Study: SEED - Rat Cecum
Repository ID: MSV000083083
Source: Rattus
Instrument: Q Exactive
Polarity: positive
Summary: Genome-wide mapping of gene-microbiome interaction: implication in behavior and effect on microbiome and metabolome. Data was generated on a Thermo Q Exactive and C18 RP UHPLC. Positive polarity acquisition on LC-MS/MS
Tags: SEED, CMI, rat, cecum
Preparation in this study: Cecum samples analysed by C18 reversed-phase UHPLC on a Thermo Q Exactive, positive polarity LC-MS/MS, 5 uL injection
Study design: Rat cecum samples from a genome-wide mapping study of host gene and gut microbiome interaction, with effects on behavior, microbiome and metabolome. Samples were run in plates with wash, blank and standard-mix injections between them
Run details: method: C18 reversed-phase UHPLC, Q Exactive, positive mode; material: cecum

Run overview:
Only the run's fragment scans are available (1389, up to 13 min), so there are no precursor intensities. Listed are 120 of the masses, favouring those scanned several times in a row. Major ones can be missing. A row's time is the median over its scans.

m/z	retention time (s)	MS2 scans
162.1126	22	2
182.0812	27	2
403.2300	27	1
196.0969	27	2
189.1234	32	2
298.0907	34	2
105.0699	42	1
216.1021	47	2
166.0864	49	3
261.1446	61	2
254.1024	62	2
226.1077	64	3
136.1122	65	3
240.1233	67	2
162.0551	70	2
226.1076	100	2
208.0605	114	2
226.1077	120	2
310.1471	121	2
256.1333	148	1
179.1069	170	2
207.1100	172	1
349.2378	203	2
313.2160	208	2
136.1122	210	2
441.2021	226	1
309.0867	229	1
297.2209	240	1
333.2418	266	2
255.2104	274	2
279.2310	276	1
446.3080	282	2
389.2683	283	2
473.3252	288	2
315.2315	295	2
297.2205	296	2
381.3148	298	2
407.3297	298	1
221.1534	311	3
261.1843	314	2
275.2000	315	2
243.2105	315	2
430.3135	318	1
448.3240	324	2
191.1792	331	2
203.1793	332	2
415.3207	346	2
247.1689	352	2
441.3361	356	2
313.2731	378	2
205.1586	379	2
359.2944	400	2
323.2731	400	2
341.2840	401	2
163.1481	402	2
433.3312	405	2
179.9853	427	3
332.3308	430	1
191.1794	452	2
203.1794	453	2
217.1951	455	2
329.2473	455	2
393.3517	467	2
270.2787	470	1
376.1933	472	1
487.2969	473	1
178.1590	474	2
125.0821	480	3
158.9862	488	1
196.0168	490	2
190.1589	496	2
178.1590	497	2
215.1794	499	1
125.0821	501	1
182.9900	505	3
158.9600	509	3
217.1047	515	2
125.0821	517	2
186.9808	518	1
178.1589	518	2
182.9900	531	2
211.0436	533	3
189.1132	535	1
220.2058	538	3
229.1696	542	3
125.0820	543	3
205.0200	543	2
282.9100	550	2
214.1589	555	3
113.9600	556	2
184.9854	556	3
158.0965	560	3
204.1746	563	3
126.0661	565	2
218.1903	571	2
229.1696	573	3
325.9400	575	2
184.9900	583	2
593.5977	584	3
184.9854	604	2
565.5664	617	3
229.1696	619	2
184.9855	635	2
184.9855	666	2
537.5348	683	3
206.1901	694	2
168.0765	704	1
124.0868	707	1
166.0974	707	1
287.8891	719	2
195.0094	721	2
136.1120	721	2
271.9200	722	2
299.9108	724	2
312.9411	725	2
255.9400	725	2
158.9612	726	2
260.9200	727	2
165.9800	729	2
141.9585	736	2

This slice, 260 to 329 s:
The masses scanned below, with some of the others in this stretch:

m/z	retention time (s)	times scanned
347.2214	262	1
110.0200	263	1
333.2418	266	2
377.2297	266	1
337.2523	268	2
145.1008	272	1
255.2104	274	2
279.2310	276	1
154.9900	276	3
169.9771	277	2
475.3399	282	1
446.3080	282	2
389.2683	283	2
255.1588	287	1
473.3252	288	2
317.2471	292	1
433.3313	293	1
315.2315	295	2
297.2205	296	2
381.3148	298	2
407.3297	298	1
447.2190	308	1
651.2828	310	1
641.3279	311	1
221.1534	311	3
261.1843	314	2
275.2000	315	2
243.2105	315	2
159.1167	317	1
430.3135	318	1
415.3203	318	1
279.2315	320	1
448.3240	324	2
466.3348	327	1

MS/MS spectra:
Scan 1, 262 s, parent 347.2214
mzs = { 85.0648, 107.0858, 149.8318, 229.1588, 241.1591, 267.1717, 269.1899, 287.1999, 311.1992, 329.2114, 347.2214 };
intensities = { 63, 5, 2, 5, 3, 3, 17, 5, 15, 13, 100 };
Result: C21H31O4+; most likely C21H30O4 as [M+H]+. No structure assigned. Confidence 0.98. Class: Steroids and steroid derivatives.
Ranked candidates for C21H30O4 [M+H]+: CC(=O)C1CCC2C3=CC(=O)C4CC(O)CCC4(C)C3C(O)CC12C (0.11); CC(=O)C1CCC2C3=CC(=O)C4CC(O)C(O)CC4(C)C3CCC12C (0.06); CC(=O)C1CCC2C3C(=O)C=C4CC(O)CCC4(C)C3C(O)CC12C (0.05); CC(=O)C1CCC2C3CC(O)C4=CC(=O)CC(O)C4(C)C3CCC12C (0.04); other (0.74)
Fragment ions: 85.0648: C5H9O+; 107.0858: C8H11+; 229.1588: C16H21O+; 241.1591: C17H21O+; 269.1899: C19H25O+ (loss of C2H6O3); 287.1999: C19H27O2+ (loss of C2H4O2); 311.1992: C21H27O2+ (loss of 2 H2O); 329.2114: C21H29O3+ (loss of H2O); 347.2214: C21H31O4+ precursor

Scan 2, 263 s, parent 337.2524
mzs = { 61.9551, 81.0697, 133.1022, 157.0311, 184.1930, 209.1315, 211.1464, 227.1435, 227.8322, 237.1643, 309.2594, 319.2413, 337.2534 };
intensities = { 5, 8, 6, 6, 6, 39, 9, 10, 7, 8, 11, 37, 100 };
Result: Best ion formula, uncertain: C24H33O+. Confidence 0.77.
Fragment ions: 81.0697: C6H9+; 209.1315: C16H17+; 227.1435: C16H19O+; 237.1643: C18H21+; 319.2413: C24H31+ (loss of H2O); 337.2534: C24H33O+ precursor

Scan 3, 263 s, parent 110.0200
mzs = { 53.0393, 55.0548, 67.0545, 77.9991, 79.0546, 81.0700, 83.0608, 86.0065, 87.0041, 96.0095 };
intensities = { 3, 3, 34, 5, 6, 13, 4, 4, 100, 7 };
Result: Reads as inorganic or metal-containing ion. This scan alone may not settle the call. Confidence 0.90.

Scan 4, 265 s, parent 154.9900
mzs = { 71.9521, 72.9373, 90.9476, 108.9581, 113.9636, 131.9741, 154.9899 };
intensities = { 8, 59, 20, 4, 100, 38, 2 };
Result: Reads as inorganic or metal-containing ion. Confidence 0.80.

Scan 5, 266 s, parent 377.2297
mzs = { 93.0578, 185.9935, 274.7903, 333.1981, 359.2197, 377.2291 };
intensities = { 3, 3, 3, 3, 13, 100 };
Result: C20H34NaO5+; most likely C20H34O5 as [M+Na]+. No structure assigned. Confidence 0.77.
Ranked candidates for C20H34O5 [M+Na]+: alprostadil, CCCCCC(O)C=CC1C(O)CC(=O)C1CCCCCCC(=O)O (0.34); other (0.66)
Fragment ions: 359.2197: C20H32NaO4+ (loss of H2O); 377.2291: C20H34NaO5+ precursor

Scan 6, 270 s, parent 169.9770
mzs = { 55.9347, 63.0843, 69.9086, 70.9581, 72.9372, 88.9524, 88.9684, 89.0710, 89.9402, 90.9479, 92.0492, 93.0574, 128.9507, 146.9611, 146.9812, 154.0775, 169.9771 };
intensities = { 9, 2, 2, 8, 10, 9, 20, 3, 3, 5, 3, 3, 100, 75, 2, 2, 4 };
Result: Reads as inorganic or metal-containing ion. Confidence 0.80.

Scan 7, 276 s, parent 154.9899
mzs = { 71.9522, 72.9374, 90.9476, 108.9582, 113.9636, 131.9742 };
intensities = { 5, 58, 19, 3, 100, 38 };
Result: Reads as inorganic or metal-containing ion. Confidence 0.80.

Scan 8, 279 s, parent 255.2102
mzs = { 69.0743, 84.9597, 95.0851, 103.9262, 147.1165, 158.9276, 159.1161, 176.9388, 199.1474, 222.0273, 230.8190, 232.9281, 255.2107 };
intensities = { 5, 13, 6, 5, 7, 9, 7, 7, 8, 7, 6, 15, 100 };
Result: The ion is C19H27+. This scan alone may not settle the call.

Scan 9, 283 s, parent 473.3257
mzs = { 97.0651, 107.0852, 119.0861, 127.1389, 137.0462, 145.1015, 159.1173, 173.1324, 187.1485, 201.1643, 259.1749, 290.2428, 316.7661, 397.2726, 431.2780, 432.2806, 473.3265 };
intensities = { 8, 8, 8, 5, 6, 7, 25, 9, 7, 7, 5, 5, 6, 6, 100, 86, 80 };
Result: Losses from the precursor: C3H6 to 431.2780. By mass alone: 173.1324 C13H17+, 159.1173 C12H15+, 145.1015 C11H13+, 119.0861 C9H11+, 107.0852 C8H11+, 97.0651 C6H9O+.

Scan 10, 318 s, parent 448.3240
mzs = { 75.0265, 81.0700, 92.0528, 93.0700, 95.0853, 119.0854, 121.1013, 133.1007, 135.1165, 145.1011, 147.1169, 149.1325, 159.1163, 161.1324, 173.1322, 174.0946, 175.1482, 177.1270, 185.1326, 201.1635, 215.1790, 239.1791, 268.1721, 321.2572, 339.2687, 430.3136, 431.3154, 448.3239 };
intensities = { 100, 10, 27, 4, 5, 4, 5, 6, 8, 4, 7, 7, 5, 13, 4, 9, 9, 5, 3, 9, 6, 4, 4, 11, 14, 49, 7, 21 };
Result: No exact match. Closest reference: Met-CDCA, CSCCC(NC(=O)CCC(C)C1CCC2C3C(O)CC4CC(O)CCC4(C)C3CCC12C)C(=O)O ([M+H-H2O]+ 506.3299), shifted by -58.0055 (-C2H2O2). Ion formula C27H46NO2S+. The scaffold is a hypothesis.
Fragment ions: 75.0265: C3H7S+; 81.0700: C6H9+; 92.0528: C3H10NS+; 93.0700: C7H9+; 95.0853: C7H11+; 119.0854: C9H11+; 121.1013: C9H13+; 133.1007: C10H13+; 135.1165: C10H15+; 145.1011: C11H13+; 147.1169: C11H15+; 149.1325: C11H17+; 159.1163: C12H15+; 161.1324: C12H17+; 173.1322: C13H17+; 174.0946: C8H16NOS+; 175.1482: C13H19+; 177.1270: C12H17O+; 185.1326: C14H17+; 201.1635: C15H21+; 215.1790: C16H23+; 239.1791: C18H23+; 321.2572: C24H33+; 339.2687: C24H35O+; 430.3136: C27H44NOS+ (loss of H2O); 448.3239: C27H46NO2S+ precursor

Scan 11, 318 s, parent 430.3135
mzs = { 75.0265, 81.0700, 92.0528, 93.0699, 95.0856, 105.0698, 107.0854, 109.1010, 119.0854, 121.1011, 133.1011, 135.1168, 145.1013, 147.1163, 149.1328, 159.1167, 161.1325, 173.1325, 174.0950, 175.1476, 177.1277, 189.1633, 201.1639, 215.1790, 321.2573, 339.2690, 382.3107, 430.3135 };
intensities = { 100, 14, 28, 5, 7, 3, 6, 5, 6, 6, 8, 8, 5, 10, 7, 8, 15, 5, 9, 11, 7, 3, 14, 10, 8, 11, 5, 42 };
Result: Best ion formula, uncertain: C27H44NOS+. Confidence 0.81.
Fragment ions: 75.0265: C3H7S+; 81.0700: C6H9+; 92.0528: C3H10NS+; 93.0699: C7H9+; 95.0856: C7H11+; 107.0854: C8H11+; 109.1010: C8H13+; 119.0854: C9H11+; 121.1011: C9H13+; 133.1011: C10H13+; 135.1168: C10H15+; 145.1013: C11H13+; 147.1163: C11H15+; 149.1328: C11H17+; 159.1167: C12H15+; 161.1325: C12H17+; 173.1325: C13H17+; 174.0950: C8H16NOS+; 175.1476: C13H19+; 177.1277: C12H17O+; 201.1639: C15H21+; 215.1790: C16H23+; 321.2573: C24H33+; 339.2690: C24H35O+ (loss of C3H9NS); 382.3107: C26H40NO+ (loss of CH4S); 430.3135: C27H44NOS+ precursor

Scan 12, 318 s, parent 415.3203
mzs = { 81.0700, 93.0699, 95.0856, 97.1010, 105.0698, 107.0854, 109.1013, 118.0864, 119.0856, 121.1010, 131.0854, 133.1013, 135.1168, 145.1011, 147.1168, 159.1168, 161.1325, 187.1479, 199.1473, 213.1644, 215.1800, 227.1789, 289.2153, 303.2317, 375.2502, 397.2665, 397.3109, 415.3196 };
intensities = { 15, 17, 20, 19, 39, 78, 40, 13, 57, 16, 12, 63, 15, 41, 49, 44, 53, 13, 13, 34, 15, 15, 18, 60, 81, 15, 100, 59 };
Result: The ion is C27H43O3+. Confidence 0.99. Class: Steroids and steroid derivatives.
Fragment ions: 81.0700: C6H9+; 93.0699: C7H9+; 95.0856: C7H11+; 97.1010: C7H13+; 105.0698: C8H9+; 107.0854: C8H11+; 109.1013: C8H13+; 119.0856: C9H11+; 121.1010: C9H13+; 131.0854: C10H11+; 133.1013: C10H13+; 135.1168: C10H15+; 145.1011: C11H13+; 147.1168: C11H15+; 159.1168: C12H15+; 161.1325: C12H17+; 187.1479: C14H19+; 199.1473: C15H19+; 213.1644: C16H21+; 215.1800: C16H23+; 227.1789: C17H23+; 289.2153: C19H29O2+; 303.2317: C20H31O2+; 397.3109: C27H41O2+ (loss of H2O); 415.3196: C27H43O3+ precursor

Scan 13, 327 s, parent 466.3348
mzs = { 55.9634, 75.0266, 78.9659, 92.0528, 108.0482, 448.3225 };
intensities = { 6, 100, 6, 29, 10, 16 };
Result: Tentatively CSCCNC(=O)CCC(C)C1CCC2C3C(O)CC4CC(O)CCC4(C)C3CCC12C or a related isomer (C27H47NO3S, [M+H]+). Confidence 0.51. Class: Steroids and steroid derivatives.
Ranked candidates for C27H47NO3S [M+H]+: CSCCNC(=O)CCC(C)C1CCC2C3C(O)CC4CC(O)CCC4(C)C3CCC12C (0.20); CSCCNC(=O)CCC(C)C1CCC2C3CCC4CC(O)CCC4(C)C3CC(O)C12C (0.08); CSCCNC(=O)CCC(C)C1CCC2C3CC(O)C4CC(O)CCC4(C)C3CCC12C (in silico) (0.05); other (0.67)
Fragment ions: 75.0266: C3H7S+; 92.0528: C3H10NS+; 108.0482: C3H10NOS+; 448.3225: C27H46NO2S+ (loss of H2O)

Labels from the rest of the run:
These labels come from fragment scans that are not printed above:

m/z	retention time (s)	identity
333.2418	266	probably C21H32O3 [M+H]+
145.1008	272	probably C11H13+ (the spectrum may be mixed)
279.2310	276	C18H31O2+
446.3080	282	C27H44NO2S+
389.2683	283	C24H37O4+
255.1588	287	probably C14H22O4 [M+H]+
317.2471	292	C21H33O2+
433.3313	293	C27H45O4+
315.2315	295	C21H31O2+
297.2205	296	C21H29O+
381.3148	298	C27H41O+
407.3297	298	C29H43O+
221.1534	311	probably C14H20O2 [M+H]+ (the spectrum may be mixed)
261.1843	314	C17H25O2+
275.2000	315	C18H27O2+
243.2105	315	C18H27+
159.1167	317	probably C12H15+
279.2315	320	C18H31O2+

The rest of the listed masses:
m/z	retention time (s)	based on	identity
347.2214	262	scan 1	probably C21H30O4 [M+H]+
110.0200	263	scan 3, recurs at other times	probably an inorganic or metal-containing ion (perhaps background, or a peak's tail)
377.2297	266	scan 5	probably C20H34O5 [M+Na]+
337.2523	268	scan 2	tentatively C24H33O+
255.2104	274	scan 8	probably C19H27+
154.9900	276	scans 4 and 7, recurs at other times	probably an inorganic or metal-containing ion (perhaps background, or a peak's tail)
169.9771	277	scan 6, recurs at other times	probably an inorganic or metal-containing ion (perhaps background, or a peak's tail)
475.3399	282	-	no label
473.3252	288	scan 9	no label
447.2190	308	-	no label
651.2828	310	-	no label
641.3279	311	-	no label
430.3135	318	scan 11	tentatively C27H44NOS+
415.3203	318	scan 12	C27H43O3+
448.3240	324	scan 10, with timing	probably [M+H-H2O]+ of the molecule that gives 466.3348 (C27H47NO3S)
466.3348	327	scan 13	tentatively CSCCNC(=O)CCC(C)C1CCC2C3C(O)CC4CC(O)CCC4(C)C3CCC12C or an isomer, C27H47NO3S [M+H]+

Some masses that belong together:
- At 327 s, 2 masses probably come from one molecule, tentatively CSCCNC(=O)CCC(C)C1CCC2C3C(O)CC4CC(O)CCC4(C)C3CCC12C or an isomer (C27H47NO3S): 466.3348 [M+H]+ and 448.3240 [M+H-H2O]+.